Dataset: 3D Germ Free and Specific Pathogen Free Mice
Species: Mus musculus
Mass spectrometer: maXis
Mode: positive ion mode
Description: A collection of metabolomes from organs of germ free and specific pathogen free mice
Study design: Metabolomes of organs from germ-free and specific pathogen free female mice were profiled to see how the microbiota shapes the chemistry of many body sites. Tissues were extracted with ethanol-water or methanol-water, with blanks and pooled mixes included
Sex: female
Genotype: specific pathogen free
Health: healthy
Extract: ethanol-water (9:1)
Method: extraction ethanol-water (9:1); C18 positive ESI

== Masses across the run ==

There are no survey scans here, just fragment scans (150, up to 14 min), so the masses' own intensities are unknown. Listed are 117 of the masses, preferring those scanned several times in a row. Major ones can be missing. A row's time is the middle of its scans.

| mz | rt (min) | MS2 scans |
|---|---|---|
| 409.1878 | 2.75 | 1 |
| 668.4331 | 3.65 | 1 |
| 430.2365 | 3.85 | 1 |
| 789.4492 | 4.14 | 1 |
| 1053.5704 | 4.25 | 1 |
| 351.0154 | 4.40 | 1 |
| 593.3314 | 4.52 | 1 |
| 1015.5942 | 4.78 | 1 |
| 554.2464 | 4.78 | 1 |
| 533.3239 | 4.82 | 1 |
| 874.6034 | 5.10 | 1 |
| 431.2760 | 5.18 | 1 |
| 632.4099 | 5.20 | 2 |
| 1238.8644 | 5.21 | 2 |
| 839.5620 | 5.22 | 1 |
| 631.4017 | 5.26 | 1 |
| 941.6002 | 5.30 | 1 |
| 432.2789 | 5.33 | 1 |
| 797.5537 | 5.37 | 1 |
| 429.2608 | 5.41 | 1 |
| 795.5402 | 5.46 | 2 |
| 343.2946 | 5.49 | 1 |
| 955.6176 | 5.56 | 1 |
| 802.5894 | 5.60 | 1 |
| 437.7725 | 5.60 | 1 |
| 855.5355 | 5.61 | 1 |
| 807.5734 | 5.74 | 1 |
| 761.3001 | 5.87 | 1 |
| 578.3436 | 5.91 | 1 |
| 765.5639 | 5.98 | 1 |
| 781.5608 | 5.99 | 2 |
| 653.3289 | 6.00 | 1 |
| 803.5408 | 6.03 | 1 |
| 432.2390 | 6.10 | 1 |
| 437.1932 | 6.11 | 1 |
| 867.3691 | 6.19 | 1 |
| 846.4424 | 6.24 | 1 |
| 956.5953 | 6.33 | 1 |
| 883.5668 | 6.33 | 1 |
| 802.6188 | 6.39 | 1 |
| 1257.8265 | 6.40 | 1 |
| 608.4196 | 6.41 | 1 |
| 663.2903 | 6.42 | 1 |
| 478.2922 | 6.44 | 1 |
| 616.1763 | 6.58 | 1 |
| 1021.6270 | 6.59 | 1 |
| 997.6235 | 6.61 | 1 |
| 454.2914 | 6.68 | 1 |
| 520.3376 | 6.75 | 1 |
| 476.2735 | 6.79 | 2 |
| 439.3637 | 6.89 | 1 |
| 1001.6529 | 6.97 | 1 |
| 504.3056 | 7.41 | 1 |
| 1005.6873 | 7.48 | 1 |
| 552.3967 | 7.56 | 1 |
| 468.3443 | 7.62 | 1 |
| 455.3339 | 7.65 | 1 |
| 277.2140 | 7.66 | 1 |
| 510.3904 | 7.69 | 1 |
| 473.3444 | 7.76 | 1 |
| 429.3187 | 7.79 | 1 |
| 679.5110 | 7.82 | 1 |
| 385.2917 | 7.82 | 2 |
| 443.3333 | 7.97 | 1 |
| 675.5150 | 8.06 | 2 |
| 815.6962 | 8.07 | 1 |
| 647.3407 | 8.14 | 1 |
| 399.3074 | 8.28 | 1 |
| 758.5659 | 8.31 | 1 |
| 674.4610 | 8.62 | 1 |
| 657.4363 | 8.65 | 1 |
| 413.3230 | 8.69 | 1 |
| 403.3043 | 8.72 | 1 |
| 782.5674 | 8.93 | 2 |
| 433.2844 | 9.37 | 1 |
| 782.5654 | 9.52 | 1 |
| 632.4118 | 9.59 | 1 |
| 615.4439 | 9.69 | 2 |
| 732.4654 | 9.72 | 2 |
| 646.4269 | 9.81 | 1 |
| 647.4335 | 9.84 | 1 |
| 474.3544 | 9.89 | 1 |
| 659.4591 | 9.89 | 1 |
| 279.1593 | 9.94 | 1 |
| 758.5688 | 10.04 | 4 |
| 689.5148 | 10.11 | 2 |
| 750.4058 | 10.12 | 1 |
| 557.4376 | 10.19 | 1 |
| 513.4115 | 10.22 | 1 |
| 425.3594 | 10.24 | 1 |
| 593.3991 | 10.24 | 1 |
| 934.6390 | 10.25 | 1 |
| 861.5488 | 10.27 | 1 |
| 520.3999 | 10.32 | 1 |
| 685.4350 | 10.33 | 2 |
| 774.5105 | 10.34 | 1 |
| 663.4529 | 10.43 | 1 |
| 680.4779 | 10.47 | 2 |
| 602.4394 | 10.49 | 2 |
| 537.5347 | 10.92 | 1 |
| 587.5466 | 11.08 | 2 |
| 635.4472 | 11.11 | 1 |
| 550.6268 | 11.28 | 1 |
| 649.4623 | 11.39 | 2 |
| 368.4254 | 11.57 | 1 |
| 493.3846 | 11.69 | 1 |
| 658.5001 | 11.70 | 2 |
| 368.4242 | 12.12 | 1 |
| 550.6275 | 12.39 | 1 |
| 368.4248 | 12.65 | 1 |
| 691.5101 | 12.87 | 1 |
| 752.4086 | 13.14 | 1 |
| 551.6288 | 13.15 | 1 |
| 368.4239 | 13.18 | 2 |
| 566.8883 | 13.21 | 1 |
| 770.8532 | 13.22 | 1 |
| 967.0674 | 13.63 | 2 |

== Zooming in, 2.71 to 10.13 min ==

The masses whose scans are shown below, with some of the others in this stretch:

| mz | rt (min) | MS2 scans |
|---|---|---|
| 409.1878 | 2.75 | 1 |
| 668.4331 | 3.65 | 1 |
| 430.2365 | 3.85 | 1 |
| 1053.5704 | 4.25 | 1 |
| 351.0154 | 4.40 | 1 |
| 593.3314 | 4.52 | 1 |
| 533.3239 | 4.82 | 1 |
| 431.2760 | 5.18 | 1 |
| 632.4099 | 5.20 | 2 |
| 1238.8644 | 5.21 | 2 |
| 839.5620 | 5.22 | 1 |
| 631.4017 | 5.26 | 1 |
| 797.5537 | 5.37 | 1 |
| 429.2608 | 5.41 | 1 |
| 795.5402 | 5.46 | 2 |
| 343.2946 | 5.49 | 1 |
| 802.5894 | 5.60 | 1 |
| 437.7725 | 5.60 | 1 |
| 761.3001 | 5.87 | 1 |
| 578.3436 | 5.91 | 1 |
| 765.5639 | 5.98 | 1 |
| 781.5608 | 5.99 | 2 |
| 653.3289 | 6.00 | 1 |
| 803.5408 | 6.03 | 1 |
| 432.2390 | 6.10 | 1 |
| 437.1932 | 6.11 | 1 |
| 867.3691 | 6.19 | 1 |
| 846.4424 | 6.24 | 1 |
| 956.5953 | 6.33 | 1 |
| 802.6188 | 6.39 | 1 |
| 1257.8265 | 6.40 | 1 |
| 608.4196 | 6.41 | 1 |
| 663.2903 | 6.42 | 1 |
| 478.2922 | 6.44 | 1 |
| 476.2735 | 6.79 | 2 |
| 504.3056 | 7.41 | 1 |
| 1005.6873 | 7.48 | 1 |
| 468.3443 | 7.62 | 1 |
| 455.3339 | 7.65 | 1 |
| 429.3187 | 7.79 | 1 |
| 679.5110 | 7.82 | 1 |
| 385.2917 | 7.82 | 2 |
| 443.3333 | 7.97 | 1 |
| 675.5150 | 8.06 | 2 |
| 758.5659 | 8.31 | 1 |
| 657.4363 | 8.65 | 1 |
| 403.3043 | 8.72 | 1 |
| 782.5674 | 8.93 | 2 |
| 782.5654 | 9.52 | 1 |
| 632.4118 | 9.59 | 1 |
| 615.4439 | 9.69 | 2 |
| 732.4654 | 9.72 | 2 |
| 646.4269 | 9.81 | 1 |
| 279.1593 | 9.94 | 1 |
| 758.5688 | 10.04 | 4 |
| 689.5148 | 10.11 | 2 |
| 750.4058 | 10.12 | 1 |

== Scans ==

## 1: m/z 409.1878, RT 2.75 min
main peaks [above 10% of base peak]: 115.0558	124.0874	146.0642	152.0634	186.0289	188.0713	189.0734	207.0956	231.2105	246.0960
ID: Ion formula probably C22H25N4O4+. A better scan would help confirm this.

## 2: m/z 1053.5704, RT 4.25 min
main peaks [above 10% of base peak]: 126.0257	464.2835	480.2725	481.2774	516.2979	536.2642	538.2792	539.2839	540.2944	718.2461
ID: Ion formula C52H90N2NaO14S2+; adduct and structure open. Some main peaks are unassigned, so the spectrum may be mixed.

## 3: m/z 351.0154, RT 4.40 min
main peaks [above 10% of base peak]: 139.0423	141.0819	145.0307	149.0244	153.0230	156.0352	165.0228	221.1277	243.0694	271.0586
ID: Ion formula probably C15H11O8S+. A better scan would help confirm this.

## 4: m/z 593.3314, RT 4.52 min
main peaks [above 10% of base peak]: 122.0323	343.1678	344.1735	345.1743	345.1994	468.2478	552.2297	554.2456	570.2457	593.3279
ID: Ion formula C33H45N4O6+; adduct and structure open. A better scan would help confirm this.

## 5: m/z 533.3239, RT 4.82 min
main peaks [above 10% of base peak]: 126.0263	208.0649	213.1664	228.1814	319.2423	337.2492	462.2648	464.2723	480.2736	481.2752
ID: [M+NH4]+ of C26H45NO7S; a weak lead is Taurocholic acid, CC(CCC(=O)NCCS(=O)(=O)O)C1CCC2C3C(O)CC4CC(O)CCC4(C)C3CC(O)C12C or something close to it. Likely class: Steroids and steroid derivatives.
Peaks:
- 208.0649: C7H14NO4S+
- 213.1664: C13H25S+
- 337.2492: C19H33N2O3+
- 464.2723: C25H40N2O4S+•
- 481.2752: C25H41N2O5S+
Ranked candidates for C26H45NO7S [M+NH4]+:
- Taurocholic acid, CC(CCC(=O)NCCS(=O)(=O)O)C1CCC2C3C(O)CC4CC(O)CCC4(C)C3CC(O)C12C: 0.15
- CC(CCC(=O)NCCS(=O)(=O)O)C1CCC2C3(O)CCC4CC(O)CCC4(C)C3CC(O)C12C: 0.08
- CC(CCC(=O)NCCS(=O)(=O)O)C1CCC2C3CC(O)C4CC(O)CCC4(C)C3CC(O)C12C: 0.05
- taurohyocholic acid, CC(CCC(=O)NCCS(=O)(=O)O)C1CCC2C3C(O)C(O)C4CC(O)CCC4(C)C3CCC12C: 0.04
- not listed: 0.68

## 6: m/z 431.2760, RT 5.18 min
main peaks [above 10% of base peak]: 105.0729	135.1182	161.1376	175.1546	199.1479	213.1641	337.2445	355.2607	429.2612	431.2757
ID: Ion formula probably C24H40NaO5+.

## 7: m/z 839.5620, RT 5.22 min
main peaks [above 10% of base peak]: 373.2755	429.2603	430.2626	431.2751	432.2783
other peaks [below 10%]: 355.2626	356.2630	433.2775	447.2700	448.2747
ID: Ion formula C48H80NaO10+; adduct and structure open.
Peaks:
- 373.2755: C24H37O3+

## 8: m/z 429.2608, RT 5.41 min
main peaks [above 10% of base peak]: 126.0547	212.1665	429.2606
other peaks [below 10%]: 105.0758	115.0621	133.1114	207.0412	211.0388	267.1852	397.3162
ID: Ion formula probably C24H38NaO5+. A better scan would help confirm this.

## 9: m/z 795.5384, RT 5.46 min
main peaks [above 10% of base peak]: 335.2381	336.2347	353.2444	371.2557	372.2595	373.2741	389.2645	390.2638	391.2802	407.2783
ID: Ion formula probably C48H75O9+. This ion alone may not settle the call.

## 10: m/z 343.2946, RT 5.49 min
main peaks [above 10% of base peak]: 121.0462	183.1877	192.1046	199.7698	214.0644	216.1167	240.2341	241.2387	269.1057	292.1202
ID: Ion formula probably C19H39N2O3+. Some main peaks are unassigned, so the spectrum may be mixed.

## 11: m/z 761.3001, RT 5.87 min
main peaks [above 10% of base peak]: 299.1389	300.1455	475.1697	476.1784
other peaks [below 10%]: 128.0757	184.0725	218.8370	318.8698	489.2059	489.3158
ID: Ion formula probably C39H45N4O12+.
Peaks:
- 299.1389: C17H19N2O3+
- 300.1455: C14H22NO6+
- 489.3158: C36H41O+
Ranked candidates for C39H44N4O12 [M+H]+:
- Bilirubin glucuronide, C=CC1=C(C)C(=Cc2[nH]c(Cc3[nH]c(C=C4NC(=O)C(C)=C4C=C)c(C)c3CCC(=O)O)c(CCC(=O)OC3OC(C(=O)O)C(O)C(O)C3O)c2C)NC1=O: 0.29
- mono(glucosyluronic acid)bilirubin, C=CC1=C(C)C(=Cc2[nH]c(Cc3[nH]c(C=C4NC(=O)C(C)=C4C=C)c(C)c3CCC(=O)OC3OC(C(=O)O)C(O)C(O)C3O)c(CCC(=O)O)c2C)NC1=O: 0.09
- C=CC1=C(C)C(=Cc2[nH]c(Cc3[nH]c(C=C4NC(=O)C(C)=C4C=C)c(C)c3CCC(=O)O)c(CCC(=O)OC3C(O)OC(C(=O)O)C(O)C3O)c2C)NC1=O: 0.03
- not listed: 0.59

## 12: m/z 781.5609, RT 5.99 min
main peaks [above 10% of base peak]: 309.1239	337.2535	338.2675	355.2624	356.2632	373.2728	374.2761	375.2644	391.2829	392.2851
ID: Ion formula C48H77O8+; adduct and structure open.
Peaks:
- 337.2535: C24H33O+
- 355.2624: C24H35O2+
- 373.2728: C24H37O3+
- 391.2829: C24H39O4+

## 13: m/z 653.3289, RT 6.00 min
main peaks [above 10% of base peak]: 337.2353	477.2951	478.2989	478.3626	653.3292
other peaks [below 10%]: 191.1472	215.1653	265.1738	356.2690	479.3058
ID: Ion formula probably C35H50NaO10+.
Peaks:
- 215.1653: C12H23O3+
- 477.2951: C29H42NaO4+
- 653.3292: C35H50NaO10+ (precursor)

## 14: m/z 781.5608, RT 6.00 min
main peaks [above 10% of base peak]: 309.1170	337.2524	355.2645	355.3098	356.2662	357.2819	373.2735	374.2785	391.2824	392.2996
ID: Ion formula C48H77O8+; adduct and structure open. Likely class: Steroids and steroid derivatives.
Peaks:
- 337.2524: C24H33O+
- 355.2645: C24H35O2+
- 373.2735: C24H37O3+
- 391.2824: C24H39O4+

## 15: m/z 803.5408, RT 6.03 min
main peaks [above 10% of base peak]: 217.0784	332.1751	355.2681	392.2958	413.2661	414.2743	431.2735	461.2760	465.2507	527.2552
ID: Ion formula C48H76NaO8+; adduct and structure open. A better scan would help confirm this.

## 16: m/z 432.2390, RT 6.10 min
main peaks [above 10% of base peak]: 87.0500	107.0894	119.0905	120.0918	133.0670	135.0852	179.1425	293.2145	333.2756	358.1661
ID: Ion formula probably C24H34NO6+. Some main peaks are unassigned, so the spectrum may be mixed.

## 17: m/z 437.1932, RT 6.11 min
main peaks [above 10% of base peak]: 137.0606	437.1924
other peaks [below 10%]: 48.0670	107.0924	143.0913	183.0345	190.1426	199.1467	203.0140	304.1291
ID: Ion formula probably C24H30NaO6+. A better scan would help confirm this.

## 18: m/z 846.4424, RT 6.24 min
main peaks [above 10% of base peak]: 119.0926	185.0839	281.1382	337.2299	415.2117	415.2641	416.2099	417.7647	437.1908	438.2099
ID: Ion formula probably C48H64NO12+. This ion alone may not settle the call.
Peaks:
- 185.0839: C12H11NO+•
- 281.1382: C15H21O5+
- 415.2117: C24H31O6+
- 415.2641: C29H35O2+
- 437.1908: C33H25O+

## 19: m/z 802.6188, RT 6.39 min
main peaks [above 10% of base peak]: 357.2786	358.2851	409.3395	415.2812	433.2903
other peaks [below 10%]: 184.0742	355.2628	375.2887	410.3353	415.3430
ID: Ion formula probably C48H84NO8+. This ion alone may not settle the call.

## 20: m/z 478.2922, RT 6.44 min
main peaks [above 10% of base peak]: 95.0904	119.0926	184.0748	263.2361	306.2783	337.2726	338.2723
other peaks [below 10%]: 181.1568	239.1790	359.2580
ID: Ion formula C23H45NO7P+; adduct and structure open. Likely class: Glycerophospholipids.
Peaks:
- 184.0748: C12H10NO+
- 239.1790: C18H23+
- 263.2361: C18H31O+
- 306.2783: C20H36NO+
- 337.2726: C21H37O3+

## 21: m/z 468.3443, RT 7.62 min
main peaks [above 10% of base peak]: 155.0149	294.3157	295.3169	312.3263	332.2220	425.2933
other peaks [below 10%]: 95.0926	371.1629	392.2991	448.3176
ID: Ion formula C23H51NO6P+; adduct and structure open.
Peaks:
- 294.3157: C20H40N+
- 312.3263: C20H42NO+

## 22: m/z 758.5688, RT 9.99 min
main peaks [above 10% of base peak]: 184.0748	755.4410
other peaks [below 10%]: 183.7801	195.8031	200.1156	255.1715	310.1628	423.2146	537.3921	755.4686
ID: Fragments are those of a phosphatidylcholine. Mass fits PC 34:2, C42H80NO8P, as [M+H]+. Sum composition; the individual chains are not resolved.
Peaks:
- 184.0748: C12H10NO+
- 255.1715: C11H28O4P+
- 423.2146: C19H36O8P+
- 537.3921: C28H58O7P+

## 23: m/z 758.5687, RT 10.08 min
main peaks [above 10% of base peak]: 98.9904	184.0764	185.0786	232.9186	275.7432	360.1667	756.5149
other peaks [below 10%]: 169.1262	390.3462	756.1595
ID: Lipid PC 34:2 (C42H80NO8P, [M+H]+); chains and positions are not fixed.
Peaks:
- 184.0764: C12H10NO+

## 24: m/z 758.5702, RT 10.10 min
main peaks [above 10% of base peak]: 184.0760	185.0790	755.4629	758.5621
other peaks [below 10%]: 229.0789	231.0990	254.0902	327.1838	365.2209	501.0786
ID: Ion C42H81NO8P+, likely [M+H]+ of C42H80NO8P; structure open.
Peaks:
- 184.0760: C12H10NO+
- 231.0990: C7H20O6P+
- 758.5621: C42H81NO8P+ (precursor)

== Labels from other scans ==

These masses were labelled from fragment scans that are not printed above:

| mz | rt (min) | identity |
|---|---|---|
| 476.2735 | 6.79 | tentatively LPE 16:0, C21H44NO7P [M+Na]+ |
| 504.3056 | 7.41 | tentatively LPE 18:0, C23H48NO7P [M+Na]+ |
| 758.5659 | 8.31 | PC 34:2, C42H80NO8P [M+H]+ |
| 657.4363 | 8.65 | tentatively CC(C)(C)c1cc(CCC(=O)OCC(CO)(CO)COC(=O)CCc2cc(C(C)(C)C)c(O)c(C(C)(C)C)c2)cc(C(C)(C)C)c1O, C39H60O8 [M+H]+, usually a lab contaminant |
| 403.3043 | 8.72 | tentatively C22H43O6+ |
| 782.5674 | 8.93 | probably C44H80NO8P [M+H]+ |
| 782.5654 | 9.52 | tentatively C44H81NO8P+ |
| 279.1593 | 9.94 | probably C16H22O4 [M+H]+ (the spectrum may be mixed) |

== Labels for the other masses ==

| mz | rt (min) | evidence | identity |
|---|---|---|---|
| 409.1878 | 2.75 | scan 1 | tentatively C22H25N4O4+ |
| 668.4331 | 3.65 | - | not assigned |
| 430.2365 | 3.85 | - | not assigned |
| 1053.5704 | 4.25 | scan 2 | probably C52H90N2NaO14S2+ (the spectrum may be mixed) |
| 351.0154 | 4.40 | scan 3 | tentatively C15H11O8S+ |
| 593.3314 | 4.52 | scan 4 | probably C33H45N4O6+ |
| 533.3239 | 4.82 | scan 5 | tentatively Taurocholic acid or an isomer, C26H45NO7S [M+NH4]+ |
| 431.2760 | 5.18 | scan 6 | tentatively C24H40NaO5+ |
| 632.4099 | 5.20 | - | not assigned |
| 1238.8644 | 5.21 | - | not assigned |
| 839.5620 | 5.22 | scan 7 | C48H80NaO10+ |
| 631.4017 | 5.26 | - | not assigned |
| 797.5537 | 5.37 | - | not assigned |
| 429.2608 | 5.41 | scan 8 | tentatively C24H38NaO5+ |
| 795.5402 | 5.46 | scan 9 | tentatively C48H75O9+ |
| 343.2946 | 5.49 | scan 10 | tentatively C19H39N2O3+ (the spectrum may be mixed) |
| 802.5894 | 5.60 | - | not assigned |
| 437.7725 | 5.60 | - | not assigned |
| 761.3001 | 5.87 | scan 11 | tentatively C39H45N4O12+ |
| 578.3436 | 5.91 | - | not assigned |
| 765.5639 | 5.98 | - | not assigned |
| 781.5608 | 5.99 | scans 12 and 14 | C48H77O8+ |
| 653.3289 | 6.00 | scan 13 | tentatively C35H50NaO10+ |
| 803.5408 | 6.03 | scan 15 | probably C48H76NaO8+ |
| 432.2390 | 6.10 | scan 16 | tentatively C24H34NO6+ (the spectrum may be mixed) |
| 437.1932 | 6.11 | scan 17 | tentatively C24H30NaO6+ |
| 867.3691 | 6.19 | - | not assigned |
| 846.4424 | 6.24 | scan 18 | tentatively C48H64NO12+ |
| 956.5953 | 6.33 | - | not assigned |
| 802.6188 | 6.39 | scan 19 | tentatively C48H84NO8+ |
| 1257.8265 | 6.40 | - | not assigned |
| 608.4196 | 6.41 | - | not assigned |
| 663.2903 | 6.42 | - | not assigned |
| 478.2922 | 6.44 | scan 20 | C23H45NO7P+ |
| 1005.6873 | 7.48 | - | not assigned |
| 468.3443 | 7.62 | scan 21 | C23H51NO6P+ |
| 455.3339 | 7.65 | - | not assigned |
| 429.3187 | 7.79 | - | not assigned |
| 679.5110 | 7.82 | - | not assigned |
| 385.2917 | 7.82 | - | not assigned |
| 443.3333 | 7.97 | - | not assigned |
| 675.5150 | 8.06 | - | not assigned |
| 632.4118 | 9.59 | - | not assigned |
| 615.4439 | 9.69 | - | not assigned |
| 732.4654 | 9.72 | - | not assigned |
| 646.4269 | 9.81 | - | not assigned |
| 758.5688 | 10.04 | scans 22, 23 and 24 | PC 34:2, C42H80NO8P [M+H]+ |
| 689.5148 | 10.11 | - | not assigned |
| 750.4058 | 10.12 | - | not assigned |